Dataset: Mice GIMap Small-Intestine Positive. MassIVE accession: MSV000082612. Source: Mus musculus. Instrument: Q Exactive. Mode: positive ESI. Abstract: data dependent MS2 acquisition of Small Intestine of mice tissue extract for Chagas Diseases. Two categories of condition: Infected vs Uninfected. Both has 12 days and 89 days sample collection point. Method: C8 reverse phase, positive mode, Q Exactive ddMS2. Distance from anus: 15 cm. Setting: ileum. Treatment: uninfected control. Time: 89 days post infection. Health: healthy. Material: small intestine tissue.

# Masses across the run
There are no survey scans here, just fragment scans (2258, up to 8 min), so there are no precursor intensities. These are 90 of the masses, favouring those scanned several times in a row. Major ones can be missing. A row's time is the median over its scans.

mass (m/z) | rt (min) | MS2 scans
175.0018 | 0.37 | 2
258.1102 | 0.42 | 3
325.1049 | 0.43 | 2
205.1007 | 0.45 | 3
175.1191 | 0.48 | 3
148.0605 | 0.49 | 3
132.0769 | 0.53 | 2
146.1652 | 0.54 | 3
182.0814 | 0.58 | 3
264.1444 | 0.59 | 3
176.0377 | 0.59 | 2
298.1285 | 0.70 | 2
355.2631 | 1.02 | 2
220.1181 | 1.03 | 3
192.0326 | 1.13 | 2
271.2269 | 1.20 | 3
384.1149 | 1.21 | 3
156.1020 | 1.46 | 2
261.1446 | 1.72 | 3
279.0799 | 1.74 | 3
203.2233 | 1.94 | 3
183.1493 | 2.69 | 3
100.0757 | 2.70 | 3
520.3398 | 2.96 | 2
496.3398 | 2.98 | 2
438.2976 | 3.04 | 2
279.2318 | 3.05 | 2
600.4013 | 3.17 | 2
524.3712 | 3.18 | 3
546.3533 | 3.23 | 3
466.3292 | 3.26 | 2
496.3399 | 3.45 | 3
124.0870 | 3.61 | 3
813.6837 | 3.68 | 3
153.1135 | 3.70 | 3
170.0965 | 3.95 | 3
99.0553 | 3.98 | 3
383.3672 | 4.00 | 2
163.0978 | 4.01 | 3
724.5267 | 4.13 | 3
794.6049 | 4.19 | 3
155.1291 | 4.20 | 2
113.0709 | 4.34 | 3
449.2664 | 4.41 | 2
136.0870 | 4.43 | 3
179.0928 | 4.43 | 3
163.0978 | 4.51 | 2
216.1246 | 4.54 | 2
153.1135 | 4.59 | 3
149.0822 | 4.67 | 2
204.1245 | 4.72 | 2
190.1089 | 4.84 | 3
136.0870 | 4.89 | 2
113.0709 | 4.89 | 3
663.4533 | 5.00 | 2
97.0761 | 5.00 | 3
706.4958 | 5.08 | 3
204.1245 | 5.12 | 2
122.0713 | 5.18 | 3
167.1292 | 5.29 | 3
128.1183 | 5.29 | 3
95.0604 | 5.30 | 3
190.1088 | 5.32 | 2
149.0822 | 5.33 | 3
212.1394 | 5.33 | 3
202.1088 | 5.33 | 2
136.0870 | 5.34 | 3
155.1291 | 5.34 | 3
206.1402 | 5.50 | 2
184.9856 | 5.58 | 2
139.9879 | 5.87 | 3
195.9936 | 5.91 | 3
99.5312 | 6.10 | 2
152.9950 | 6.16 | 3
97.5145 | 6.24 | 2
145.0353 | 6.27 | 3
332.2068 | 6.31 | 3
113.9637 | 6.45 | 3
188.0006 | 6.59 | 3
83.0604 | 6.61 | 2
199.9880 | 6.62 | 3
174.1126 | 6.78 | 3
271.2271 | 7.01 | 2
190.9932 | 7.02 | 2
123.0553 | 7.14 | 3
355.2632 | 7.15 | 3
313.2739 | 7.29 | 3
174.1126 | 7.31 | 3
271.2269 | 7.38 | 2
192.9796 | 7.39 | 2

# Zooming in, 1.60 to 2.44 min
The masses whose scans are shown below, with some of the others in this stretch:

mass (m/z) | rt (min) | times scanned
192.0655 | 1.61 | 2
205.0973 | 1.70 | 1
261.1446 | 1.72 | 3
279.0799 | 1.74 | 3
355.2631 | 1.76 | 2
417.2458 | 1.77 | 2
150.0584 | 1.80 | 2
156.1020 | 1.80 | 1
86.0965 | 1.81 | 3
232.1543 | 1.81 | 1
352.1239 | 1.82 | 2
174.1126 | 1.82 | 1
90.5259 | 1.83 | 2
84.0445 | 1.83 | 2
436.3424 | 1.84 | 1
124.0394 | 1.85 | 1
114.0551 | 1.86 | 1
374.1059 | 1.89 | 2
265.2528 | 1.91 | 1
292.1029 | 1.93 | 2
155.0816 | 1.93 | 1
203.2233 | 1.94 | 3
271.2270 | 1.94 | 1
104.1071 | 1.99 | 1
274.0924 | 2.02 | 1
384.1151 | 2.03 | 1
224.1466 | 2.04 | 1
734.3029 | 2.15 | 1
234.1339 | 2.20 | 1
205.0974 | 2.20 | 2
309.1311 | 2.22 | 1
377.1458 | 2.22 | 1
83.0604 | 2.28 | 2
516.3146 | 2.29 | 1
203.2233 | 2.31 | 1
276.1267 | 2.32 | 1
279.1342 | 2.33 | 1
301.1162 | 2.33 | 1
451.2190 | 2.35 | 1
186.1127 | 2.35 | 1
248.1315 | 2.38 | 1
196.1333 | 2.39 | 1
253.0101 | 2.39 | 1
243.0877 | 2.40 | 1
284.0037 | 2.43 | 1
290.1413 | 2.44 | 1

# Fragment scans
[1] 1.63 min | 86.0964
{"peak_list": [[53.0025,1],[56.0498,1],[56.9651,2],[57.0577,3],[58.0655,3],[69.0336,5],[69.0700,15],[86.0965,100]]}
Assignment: Peaks explained: 69.0700 C5H9+, 58.0655 C3H8N+, 56.0498 C3H6N+. The ion is C5H12N+. (p = 1.00)

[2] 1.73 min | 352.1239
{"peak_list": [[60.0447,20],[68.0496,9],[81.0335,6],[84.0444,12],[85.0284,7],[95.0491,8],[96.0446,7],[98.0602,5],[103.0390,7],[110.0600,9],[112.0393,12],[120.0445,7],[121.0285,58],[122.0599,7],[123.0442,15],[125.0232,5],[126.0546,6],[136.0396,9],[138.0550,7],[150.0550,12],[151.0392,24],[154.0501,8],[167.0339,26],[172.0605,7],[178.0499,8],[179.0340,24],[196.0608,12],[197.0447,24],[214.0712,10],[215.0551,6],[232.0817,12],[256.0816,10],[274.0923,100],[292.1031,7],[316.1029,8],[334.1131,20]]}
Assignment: Fragment formulas: 274.0923 C11H16NO7+, 167.0339 C8H7O4+, 151.0392 C8H7O3+, 121.0285 C7H5O2+. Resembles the [M+H]+ spectrum of Aceneuramic acid (CC(=O)NC(C(O)CC(=O)C(=O)O)C(O)C(O)C(O)CO, m/z 310.1133); the precursor differs by +C2H2O. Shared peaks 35, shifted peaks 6. Ion C13H22NO10+, neutral C13H21NO10. Suggests an acetyl group added.

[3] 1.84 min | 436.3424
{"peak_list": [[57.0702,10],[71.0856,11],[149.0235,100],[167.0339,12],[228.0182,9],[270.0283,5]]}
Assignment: Fragment formulas: 167.0339 C8H7O4+, 149.0235 C8H5O3+, 71.0856 C5H11+, 57.0702 C4H9+. C26H46NO4+; most likely C26H42O4 as [M+NH4]+. No structure assigned. (p = 0.97) Class: Benzene and substituted derivatives.

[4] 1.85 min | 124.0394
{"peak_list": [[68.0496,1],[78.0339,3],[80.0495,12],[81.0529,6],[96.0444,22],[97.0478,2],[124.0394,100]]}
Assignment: Fragment formulas: 96.0444 C5H6NO+, 80.0495 C5H6N+. [M+H]+ of nicotinic acid (C6H5NO2); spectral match. O=C(O)c1cccnc1 Could also be Isonicotinic acid (O=C(O)c1ccncc1). Class: Pyridines and derivatives.

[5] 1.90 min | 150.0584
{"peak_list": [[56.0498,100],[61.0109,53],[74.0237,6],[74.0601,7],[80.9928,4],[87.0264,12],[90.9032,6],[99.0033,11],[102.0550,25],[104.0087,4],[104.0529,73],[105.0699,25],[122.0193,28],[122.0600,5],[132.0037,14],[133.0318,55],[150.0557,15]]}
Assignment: Fragment formulas: 104.0529 C4H10NS+, 56.0498 C3H6N+. Methionine, C5H11NO2S, [M+H]+, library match (level 2). SMILES CSCCC(N)C(=O)O. (Organic acids and derivatives > Carboxylic acids and derivatives)

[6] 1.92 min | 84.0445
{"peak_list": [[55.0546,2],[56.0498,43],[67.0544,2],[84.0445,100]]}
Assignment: The ion is C4H6NO+. Possibly formed in the source. (p = 0.99)

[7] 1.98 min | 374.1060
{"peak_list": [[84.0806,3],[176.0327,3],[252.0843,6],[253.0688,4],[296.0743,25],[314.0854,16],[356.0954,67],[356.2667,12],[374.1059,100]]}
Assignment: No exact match. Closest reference: N-acetylneuraminate, CC(=O)NC1C(O)CC(O)(C(=O)O)OC1C(O)C(O)CO ([M+Na]+ 332.0952), shifted by +42.0106 (+C2H2O). (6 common, 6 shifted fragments) Likely C13H21NO10, observed as [M+Na]+. The link is tentative.

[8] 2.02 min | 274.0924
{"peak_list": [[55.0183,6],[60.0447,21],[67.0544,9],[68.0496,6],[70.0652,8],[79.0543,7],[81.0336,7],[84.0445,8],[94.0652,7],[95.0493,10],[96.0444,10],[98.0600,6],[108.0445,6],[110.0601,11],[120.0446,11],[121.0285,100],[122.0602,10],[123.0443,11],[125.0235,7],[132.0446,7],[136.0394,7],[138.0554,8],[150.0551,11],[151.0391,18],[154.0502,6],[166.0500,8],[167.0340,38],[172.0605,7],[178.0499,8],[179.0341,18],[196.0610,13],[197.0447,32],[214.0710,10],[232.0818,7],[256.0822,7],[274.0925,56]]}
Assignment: Fragment formulas: 197.0447 C9H9O5+, 179.0341 C9H7O4+, 167.0340 C8H7O4+, 151.0391 C8H7O3+, 121.0285 C7H5O2+, 60.0447 C2H6NO+. The ion is C11H16NO7+. (p = 1.00) Class: Organooxygen compounds.

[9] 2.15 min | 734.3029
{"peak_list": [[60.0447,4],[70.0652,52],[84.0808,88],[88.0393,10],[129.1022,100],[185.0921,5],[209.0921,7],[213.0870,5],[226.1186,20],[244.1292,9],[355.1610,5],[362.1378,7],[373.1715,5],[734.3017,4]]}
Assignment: Peaks explained: 129.1022 C6H13N2O+, 84.0808 C5H10N+, 70.0652 C4H8N+. The ion is C29H48N7O13S+. (p = 0.95) Class: Polypeptides.

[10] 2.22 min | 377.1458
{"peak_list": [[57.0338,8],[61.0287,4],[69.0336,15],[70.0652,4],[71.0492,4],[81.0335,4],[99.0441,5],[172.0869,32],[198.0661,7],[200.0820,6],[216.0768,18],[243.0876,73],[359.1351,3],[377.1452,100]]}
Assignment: Fragment formulas: 243.0876 C12H11N4O2+, 216.0768 C11H10N3O2+, 172.0869 C10H10N3+. [M+H]+ of Riboflavin (C17H20N4O6); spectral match. c12nc(=O)[nH]c(=O)c-1nc1cc(C)c(C)cc1n2CC(O)C(O)C(O)CO. Class: Organoheterocyclic compounds > Pteridines and derivatives.

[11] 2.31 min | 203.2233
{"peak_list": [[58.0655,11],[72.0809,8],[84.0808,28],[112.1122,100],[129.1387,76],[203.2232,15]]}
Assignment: Peaks explained: 129.1387 C7H17N2+, 84.0808 C5H10N+. Neutral formula C10H26N4 ([M+H]+); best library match Spermine, SMILES NCCCNCCCCNCCCN. No standard was run, so an isomer is possible. Compound class: Organic nitrogen compounds / Organonitrogen compounds.

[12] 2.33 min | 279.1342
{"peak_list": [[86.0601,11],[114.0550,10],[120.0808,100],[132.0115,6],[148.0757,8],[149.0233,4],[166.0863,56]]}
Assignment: Assigned ions: 166.0863 C9H12NO2+, 120.0808 C8H10N+, 86.0601 C4H8NO+. Likely 2-(2-acetamidopropanoylamino)-3-phenylpropanoic acid, CC(=O)NC(C)C(=O)NC(Cc1ccccc1)C(=O)O or a close isomer (C14H18N2O4, [M+H]+). (p = 0.73) Class: Carboxylic acids and derivatives.

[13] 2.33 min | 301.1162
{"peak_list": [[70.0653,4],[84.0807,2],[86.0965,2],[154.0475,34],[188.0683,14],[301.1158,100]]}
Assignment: Appears at about the same time as scan 12, and the two masses fit one molecule, C14H18N2O4, as [M+H]+ there and [M+Na]+ here. The ion is then C14H18N2NaO4+.
Structure candidates for C14H18N2O4 [M+Na]+, most likely first:
- 2-(2-acetamidopropanoylamino)-3-phenylpropanoic acid, CC(=O)NC(C)C(=O)NC(Cc1ccccc1)C(=O)O, p=0.31
- something else, p=0.69

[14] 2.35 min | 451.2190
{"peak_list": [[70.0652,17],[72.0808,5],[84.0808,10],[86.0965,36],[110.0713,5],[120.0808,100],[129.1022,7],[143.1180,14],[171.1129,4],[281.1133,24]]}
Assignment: Peaks explained: 281.1133 C13H17N2O5+, 143.1180 C7H15N2O+, 120.0808 C8H10N+, 86.0965 C5H12N+, 84.0808 C5H10N+, 70.0652 C4H8N+. C21H31N4O7+; most likely C21H30N4O7 as [M+H]+. No structure assigned. (p = 0.98) Class: Polypeptides.

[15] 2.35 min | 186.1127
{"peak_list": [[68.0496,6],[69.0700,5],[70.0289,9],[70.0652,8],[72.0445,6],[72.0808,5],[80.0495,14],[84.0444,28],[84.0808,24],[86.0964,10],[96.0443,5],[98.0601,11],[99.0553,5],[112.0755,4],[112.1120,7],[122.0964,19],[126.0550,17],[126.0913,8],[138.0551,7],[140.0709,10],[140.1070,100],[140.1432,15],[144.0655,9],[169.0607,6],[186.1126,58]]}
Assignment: Assigned product ions: 140.1070 C8H14NO+, 126.0550 C6H8NO2+, 122.0964 C8H12N+, 84.0808 C5H10N+, 84.0444 C4H6NO+, 80.0495 C5H6N+. The ion is C9H16NO3+. (p = 1.00) Class: Carboxylic acids and derivatives.

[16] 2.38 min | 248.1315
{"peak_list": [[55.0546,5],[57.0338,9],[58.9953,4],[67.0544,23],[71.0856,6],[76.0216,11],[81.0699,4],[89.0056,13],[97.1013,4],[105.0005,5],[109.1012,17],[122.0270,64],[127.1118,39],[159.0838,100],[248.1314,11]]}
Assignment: Fragments: 159.0838 C8H15OS+, 127.1118 C8H15O+, 122.0270 C3H8NO2S+, 67.0544 C5H7+. C11H22NO3S+; most likely C11H21NO3S as [M+H]+. No structure assigned. (p = 0.99). Class: Carboxylic acids and derivatives.
Structure candidates for C11H21NO3S [M+H]+, most likely first:
- CCCCCC(=O)CCSCC(N)C(=O)O (in silico), p=0.16
- something else, p=0.84

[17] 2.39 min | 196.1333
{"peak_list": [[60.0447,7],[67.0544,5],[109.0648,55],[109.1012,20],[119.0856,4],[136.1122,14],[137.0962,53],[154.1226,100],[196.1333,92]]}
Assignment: The ion is C11H18NO2+. (p = 1.00)

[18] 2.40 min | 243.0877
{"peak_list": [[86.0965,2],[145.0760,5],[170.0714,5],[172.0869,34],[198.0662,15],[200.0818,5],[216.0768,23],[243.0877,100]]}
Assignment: Assigned ions: 216.0768 C11H10N3O2+, 172.0869 C10H10N3+. Neutral formula C12H10N4O2 ([M+H]+); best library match lumichrome, SMILES Cc1cc2nc3nc(O)nc(O)c3nc2cc1C. A positional isomer or stereoisomer could give the same spectrum. Class: Pteridines and derivatives.

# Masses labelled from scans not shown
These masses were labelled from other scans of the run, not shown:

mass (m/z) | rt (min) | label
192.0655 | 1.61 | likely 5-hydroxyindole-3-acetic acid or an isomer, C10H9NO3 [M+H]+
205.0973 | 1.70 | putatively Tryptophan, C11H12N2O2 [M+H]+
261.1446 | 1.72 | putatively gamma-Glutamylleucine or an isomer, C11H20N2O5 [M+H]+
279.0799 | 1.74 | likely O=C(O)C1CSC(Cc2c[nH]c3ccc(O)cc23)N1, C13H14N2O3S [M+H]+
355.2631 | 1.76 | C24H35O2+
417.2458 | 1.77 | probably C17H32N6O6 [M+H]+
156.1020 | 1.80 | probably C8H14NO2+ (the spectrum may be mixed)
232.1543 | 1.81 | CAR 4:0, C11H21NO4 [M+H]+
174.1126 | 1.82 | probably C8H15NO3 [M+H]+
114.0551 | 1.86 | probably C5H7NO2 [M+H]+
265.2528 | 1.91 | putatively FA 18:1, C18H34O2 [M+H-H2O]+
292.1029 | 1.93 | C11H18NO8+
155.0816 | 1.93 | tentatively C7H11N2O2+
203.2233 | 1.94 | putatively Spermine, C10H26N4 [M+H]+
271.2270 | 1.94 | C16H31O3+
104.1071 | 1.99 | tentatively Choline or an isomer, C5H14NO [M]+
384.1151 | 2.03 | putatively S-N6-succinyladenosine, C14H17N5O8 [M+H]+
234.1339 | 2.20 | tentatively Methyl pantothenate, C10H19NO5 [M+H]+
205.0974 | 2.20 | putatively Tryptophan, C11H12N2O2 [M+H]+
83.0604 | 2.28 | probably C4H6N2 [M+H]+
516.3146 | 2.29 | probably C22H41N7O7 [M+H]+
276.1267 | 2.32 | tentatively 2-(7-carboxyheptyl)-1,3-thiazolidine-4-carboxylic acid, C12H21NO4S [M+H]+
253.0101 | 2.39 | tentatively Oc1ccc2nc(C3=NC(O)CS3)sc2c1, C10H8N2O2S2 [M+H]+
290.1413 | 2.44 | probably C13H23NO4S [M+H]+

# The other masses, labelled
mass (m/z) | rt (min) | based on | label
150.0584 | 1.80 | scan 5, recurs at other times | putatively Methionine, C5H11NO2S [M+H]+ (perhaps background, or a peak's tail)
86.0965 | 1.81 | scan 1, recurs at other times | C5H12N+ (perhaps background, or a peak's tail)
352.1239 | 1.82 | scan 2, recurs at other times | probably C13H21NO10 [M+H]+ (perhaps background, or a peak's tail)
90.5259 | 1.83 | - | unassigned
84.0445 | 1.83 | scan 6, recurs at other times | C4H6NO+ (perhaps background, or a peak's tail)
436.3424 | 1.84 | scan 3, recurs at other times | probably C26H42O4 [M+NH4]+ (perhaps background, or a peak's tail)
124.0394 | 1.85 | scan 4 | putatively nicotinic acid or an isomer, C6H5NO2 [M+H]+
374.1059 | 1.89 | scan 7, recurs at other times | probably C13H21NO10 [M+Na]+ (perhaps background, or a peak's tail)
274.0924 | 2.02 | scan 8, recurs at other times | C11H16NO7+ (perhaps background, or a peak's tail)
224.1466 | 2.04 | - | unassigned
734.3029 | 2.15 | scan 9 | C29H48N7O13S+
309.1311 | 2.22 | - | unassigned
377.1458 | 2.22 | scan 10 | putatively Riboflavin, C17H20N4O6 [M+H]+
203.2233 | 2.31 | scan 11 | putatively Spermine, C10H26N4 [M+H]+
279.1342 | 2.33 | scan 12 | likely 2-(2-acetamidopropanoylamino)-3-phenylpropanoic acid or an isomer, C14H18N2O4 [M+H]+
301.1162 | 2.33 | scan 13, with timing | probably [M+Na]+ of the molecule that gives 279.1342 (C14H18N2O4)
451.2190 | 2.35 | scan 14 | probably C21H30N4O7 [M+H]+
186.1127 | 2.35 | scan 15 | C9H16NO3+
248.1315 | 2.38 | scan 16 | probably C11H21NO3S [M+H]+
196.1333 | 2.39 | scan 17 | C11H18NO2+
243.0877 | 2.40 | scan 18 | putatively lumichrome, C12H10N4O2 [M+H]+
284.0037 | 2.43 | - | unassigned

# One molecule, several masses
- At 2.33 min, 2 masses probably come from one molecule, likely 2-(2-acetamidopropanoylamino)-3-phenylpropanoic acid or an isomer (C14H18N2O4): 279.1342 [M+H]+ and 301.1162 [M+Na]+.